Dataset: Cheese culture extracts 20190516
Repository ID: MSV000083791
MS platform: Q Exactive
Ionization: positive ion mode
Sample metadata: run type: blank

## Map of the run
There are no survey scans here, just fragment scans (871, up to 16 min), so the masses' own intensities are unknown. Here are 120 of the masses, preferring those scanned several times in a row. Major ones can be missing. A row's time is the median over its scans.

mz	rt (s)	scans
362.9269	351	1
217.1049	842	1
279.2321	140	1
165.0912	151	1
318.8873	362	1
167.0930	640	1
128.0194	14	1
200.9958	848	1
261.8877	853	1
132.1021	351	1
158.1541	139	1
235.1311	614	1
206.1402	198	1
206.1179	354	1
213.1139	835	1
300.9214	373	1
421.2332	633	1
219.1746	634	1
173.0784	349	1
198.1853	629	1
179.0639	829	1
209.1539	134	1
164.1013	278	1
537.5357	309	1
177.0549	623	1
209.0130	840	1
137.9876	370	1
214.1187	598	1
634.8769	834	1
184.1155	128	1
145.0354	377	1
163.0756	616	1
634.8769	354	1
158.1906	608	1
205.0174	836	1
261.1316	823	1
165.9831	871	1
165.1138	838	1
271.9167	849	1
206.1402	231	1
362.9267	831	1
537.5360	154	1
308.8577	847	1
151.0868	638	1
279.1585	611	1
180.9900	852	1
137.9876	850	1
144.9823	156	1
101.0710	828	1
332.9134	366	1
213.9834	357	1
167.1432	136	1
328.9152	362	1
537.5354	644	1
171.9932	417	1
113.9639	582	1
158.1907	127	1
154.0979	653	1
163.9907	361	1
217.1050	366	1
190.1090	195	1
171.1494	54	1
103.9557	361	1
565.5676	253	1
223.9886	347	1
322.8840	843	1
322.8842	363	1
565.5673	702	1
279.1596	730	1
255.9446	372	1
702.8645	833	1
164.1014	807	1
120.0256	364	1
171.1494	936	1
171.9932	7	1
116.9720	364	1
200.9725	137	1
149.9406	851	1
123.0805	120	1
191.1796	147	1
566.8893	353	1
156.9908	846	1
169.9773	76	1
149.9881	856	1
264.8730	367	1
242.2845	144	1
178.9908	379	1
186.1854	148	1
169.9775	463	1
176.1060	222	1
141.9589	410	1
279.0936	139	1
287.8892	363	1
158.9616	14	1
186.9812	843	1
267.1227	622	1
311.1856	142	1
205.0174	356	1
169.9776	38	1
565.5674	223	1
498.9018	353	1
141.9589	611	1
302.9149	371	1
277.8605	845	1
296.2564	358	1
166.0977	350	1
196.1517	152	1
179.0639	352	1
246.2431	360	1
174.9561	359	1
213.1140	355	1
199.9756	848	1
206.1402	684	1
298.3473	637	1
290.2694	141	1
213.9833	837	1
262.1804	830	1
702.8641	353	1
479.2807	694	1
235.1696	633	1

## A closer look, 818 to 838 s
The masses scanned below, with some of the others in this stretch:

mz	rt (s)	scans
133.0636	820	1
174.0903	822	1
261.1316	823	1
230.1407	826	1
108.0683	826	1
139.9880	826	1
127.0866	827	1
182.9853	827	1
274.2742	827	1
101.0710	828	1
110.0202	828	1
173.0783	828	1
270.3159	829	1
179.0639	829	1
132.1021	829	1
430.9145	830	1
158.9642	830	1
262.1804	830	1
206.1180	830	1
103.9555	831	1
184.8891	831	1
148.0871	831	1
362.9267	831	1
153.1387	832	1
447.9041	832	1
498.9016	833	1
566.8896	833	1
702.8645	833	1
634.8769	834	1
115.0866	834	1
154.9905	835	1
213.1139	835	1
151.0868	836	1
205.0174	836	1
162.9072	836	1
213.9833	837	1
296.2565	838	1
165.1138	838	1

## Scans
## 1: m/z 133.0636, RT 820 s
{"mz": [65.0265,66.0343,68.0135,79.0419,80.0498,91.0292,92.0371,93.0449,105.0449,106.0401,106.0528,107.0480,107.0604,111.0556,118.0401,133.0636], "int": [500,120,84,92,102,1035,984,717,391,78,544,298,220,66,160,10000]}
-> Neutral losses: HCN to 106.0528. Low-mass fragments fit 118.0401 C6H4N3+, 106.0401 C5H4N3+, 105.0449 C6H5N2+, 93.0449 C5H5N2+, 91.0292 C5H3N2+, 66.0343 C4H4N+. No formula scored well. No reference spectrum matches.

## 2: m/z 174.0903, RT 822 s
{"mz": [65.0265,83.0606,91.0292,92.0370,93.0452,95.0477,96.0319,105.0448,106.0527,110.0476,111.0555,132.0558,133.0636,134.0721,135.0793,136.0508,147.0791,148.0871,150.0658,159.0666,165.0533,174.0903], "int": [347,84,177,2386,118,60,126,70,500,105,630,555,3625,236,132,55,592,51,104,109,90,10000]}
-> Neutral losses: HCN to 147.0791. Low-mass fragments fit 132.0558 C7H6N3+. No formula scored well. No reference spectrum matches.

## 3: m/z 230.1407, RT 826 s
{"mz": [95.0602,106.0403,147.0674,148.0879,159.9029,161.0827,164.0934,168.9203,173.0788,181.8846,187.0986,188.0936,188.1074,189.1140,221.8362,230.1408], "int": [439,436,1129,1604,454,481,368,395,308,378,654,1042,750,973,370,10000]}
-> Tentative composition C12H16N5+. This scan alone may not settle the call. Estimated probability 0.80.
Fragment ions:
- 95.0602 C5H7N2+
- 106.0403 C5H4N3+
- 147.0674 C7H7N4+
- 148.0879 C8H10N3+
- 161.0827 C8H9N4+
- 164.0934 C7H10N5+
- 187.0986 C10H11N4+
- 188.0936 C9H10N5+
- 189.1140 C10H13N4+
- 230.1408 precursor

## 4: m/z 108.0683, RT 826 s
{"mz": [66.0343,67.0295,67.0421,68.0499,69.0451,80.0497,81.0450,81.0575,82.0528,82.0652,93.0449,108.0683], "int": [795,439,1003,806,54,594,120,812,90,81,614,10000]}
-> Neutral losses: HCN to 81.0575. Low-mass fragments fit 93.0449 C5H5N2+, 81.0450 C4H5N2+, 80.0497 C5H6N+, 69.0451 C3H5N2+, 68.0499 C4H6N+, 67.0295 C3H3N2+, 66.0343 C4H4N+. No formula scored well. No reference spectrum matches.

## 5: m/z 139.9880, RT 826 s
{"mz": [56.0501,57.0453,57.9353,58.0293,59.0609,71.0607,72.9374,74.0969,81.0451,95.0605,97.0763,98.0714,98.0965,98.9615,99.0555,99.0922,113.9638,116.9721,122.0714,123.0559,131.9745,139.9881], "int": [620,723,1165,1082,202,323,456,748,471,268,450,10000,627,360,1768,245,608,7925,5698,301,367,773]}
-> No formula scored well. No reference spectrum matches.

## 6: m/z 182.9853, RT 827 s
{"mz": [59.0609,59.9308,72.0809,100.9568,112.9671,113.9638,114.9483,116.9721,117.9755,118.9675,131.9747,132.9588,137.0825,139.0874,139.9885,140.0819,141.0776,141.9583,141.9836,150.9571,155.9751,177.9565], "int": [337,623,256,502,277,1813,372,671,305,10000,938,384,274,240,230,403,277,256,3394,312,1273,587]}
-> Reads as inorganic or metal-containing ion. Estimated probability 0.80.

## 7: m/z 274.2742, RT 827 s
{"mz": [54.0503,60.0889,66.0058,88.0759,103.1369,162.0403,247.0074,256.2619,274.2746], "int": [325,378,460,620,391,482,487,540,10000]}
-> C16H36NO2+; most likely C16H35NO2 as [M+H]+. No structure assigned.

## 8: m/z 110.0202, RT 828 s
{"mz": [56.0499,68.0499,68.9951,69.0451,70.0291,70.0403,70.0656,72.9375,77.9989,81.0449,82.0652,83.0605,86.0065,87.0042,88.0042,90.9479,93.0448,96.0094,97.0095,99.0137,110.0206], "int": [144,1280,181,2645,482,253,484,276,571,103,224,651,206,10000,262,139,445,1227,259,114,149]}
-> No formula scored well. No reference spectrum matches.

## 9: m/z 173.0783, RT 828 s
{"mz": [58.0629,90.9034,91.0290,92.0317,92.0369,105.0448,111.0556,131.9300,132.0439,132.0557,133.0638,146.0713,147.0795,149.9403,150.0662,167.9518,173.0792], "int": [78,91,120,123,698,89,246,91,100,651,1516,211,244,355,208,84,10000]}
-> Low-mass fragments fit 111.0556 C5H7N2O+, 105.0448 C6H5N2+, 91.0290 C5H3N2+. No formula scored well. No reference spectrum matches.

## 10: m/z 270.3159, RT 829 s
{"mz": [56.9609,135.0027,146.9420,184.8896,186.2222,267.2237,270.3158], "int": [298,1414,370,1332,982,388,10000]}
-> Tentative composition C18H40N+.

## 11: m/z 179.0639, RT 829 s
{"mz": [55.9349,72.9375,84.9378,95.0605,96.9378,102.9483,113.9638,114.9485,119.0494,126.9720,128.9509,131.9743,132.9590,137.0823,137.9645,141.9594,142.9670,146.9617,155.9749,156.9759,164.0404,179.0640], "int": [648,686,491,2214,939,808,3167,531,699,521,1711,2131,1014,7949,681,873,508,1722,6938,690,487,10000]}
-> Tentative composition C9H11N2S+. This spectrum alone may not be enough to confirm it. Some main peaks are unassigned, so the spectrum may be mixed.

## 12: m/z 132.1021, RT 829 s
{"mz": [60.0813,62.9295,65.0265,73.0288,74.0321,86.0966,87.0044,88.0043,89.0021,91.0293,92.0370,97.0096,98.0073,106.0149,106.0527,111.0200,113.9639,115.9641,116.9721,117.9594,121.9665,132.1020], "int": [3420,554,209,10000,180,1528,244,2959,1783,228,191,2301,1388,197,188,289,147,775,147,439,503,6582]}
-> [M]+ of C6H14NO2; best candidate, uncertain: 2-formyloxyethyl(trimethyl)azanium, C[N+](C)(C)CCOC=O. Estimated probability 0.53. Likely class: Organonitrogen compounds.
Fragment ions:
- 60.0813 C3H10N+
- 73.0288 C3H5O2+
- 86.0966 C5H12N+
- 132.1020 precursor
Chance of each structure for C6H14NO2 [M]+:
- 2-formyloxyethyl(trimethyl)azanium, C[N+](C)(C)CCOC=O 53%
- none of these 47%

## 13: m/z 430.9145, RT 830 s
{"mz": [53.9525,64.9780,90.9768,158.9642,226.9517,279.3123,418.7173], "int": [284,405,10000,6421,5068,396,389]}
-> Reads as salt cluster ion. Estimated probability 0.84.

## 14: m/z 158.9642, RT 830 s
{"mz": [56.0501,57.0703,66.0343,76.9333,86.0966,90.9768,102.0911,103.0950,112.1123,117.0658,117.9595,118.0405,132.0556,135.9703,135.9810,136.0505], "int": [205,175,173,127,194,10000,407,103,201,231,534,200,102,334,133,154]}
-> Reads as salt cluster ion. Estimated probability 0.80.

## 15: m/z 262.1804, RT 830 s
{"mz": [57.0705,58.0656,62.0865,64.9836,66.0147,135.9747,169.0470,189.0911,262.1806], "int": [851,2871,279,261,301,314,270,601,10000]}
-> Tentative composition C16H24NO2+. Estimated probability 0.80.
Fragment ions:
- 57.0705 C4H9+
- 58.0656 C3H8N+
- 189.0911 C12H13O2+
- 262.1806 precursor

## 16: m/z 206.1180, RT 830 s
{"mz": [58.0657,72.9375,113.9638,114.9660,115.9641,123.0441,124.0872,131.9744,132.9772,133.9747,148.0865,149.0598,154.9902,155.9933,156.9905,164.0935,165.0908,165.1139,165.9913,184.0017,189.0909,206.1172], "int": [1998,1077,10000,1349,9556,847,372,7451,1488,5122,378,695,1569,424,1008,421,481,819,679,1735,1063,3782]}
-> Tentative composition C12H16NO2+. This spectrum alone may not be enough to confirm it. Some main peaks are unassigned, so the spectrum may be mixed.

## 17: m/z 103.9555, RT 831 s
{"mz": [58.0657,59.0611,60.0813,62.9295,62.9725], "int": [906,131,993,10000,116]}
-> No formula scored well. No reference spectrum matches.

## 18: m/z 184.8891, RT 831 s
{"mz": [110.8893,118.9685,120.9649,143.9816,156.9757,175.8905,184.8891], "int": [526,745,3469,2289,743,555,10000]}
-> Reads as inorganic or metal-containing ion. Estimated probability 0.80.

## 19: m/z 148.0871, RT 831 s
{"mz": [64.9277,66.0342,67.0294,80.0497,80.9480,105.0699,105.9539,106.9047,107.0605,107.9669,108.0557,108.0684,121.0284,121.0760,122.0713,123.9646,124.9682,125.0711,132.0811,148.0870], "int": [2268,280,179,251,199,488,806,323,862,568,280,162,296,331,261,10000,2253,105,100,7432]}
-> C8H10N3+; most likely C8H9N3 as [M+H]+. No structure assigned. Some main peaks are unassigned, so the spectrum may be mixed.

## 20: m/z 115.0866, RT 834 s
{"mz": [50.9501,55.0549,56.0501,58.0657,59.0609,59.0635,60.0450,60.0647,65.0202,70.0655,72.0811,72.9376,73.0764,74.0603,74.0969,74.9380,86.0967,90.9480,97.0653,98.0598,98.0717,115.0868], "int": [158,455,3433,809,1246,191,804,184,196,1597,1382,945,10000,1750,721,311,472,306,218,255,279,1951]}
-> C5H11N2O+; most likely C5H10N2O as [M+H]+. No structure assigned. Estimated probability 0.87.
Fragment ions:
- 55.0549 C4H7+
- 56.0501 C3H6N+
- 58.0657 C3H8N+
- 59.0609 C2H7N2+
- 60.0450 C2H6NO+
- 70.0655 C4H8N+
- 72.0811 C4H10N+
- 73.0764 C3H9N2+
- 74.0603 C3H8NO+
- 115.0868 precursor
Chance of each structure for C5H10N2O [M+H]+:
- N-(1-aminopropylidene)acetamide, CCC(N)=NC(C)=O 12%
- N-ethanimidoyl-N-methylacetamide, CC(=N)N(C)C(C)=O 5%
- none of these 83%

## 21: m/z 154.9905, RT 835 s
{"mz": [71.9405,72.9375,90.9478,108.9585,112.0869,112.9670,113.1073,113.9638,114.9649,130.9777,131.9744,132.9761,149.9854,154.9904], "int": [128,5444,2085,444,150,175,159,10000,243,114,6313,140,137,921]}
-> Reads as inorganic or metal-containing ion. Estimated probability 0.80.

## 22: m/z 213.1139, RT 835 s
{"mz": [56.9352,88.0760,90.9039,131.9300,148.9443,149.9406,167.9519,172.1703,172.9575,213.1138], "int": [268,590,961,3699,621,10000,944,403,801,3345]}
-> Reads as inorganic or metal-containing ion. Estimated probability 0.80.

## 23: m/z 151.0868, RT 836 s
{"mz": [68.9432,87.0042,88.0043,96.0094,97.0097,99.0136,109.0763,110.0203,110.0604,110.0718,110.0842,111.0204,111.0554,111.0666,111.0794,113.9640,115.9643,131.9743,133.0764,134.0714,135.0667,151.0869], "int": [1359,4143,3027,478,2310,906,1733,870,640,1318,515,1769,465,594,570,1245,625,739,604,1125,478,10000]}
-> Tentative composition C8H11N2O+.

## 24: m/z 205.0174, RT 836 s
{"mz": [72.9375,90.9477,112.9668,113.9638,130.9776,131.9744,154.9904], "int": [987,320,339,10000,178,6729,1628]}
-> Reads as inorganic or metal-containing ion. Estimated probability 0.80.

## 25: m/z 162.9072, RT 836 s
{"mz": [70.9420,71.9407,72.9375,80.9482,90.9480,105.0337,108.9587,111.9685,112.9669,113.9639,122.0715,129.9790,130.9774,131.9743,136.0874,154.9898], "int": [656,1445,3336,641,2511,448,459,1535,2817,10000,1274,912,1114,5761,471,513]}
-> Reads as inorganic or metal-containing ion. Estimated probability 0.80.

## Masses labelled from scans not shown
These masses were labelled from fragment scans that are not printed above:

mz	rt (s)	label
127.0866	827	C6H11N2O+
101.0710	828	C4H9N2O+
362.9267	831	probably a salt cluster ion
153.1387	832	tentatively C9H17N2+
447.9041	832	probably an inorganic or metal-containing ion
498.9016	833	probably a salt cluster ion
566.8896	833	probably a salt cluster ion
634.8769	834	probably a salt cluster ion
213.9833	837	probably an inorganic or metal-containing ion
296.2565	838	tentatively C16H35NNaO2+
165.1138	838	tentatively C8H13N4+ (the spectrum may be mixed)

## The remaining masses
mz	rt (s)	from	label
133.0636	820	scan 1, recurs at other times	not assigned (perhaps background, or a peak's tail)
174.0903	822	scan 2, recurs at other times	not assigned (perhaps background, or a peak's tail)
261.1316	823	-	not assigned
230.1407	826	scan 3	tentatively C12H16N5+
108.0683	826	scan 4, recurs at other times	not assigned (perhaps background, or a peak's tail)
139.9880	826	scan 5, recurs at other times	not assigned (perhaps background, or a peak's tail)
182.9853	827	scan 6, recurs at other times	probably an inorganic or metal-containing ion (perhaps background, or a peak's tail)
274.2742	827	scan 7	probably C16H35NO2 [M+H]+
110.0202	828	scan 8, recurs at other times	not assigned (perhaps background, or a peak's tail)
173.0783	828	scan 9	not assigned
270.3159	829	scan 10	tentatively C18H40N+
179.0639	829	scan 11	tentatively C9H11N2S+ (the spectrum may be mixed)
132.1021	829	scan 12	tentatively 2-formyloxyethyl(trimethyl)azanium, C6H14NO2 [M]+
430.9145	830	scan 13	probably a salt cluster ion
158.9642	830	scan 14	probably a salt cluster ion
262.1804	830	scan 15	tentatively C16H24NO2+
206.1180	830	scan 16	tentatively C12H16NO2+ (the spectrum may be mixed)
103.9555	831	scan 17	not assigned
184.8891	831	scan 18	probably an inorganic or metal-containing ion
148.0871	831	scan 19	probably C8H9N3 [M+H]+ (the spectrum may be mixed)
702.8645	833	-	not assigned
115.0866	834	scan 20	probably C5H10N2O [M+H]+
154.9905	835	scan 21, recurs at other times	probably an inorganic or metal-containing ion (perhaps background, or a peak's tail)
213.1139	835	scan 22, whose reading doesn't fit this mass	not assigned
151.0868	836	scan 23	tentatively C8H11N2O+
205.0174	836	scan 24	probably an inorganic or metal-containing ion
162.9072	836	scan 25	probably an inorganic or metal-containing ion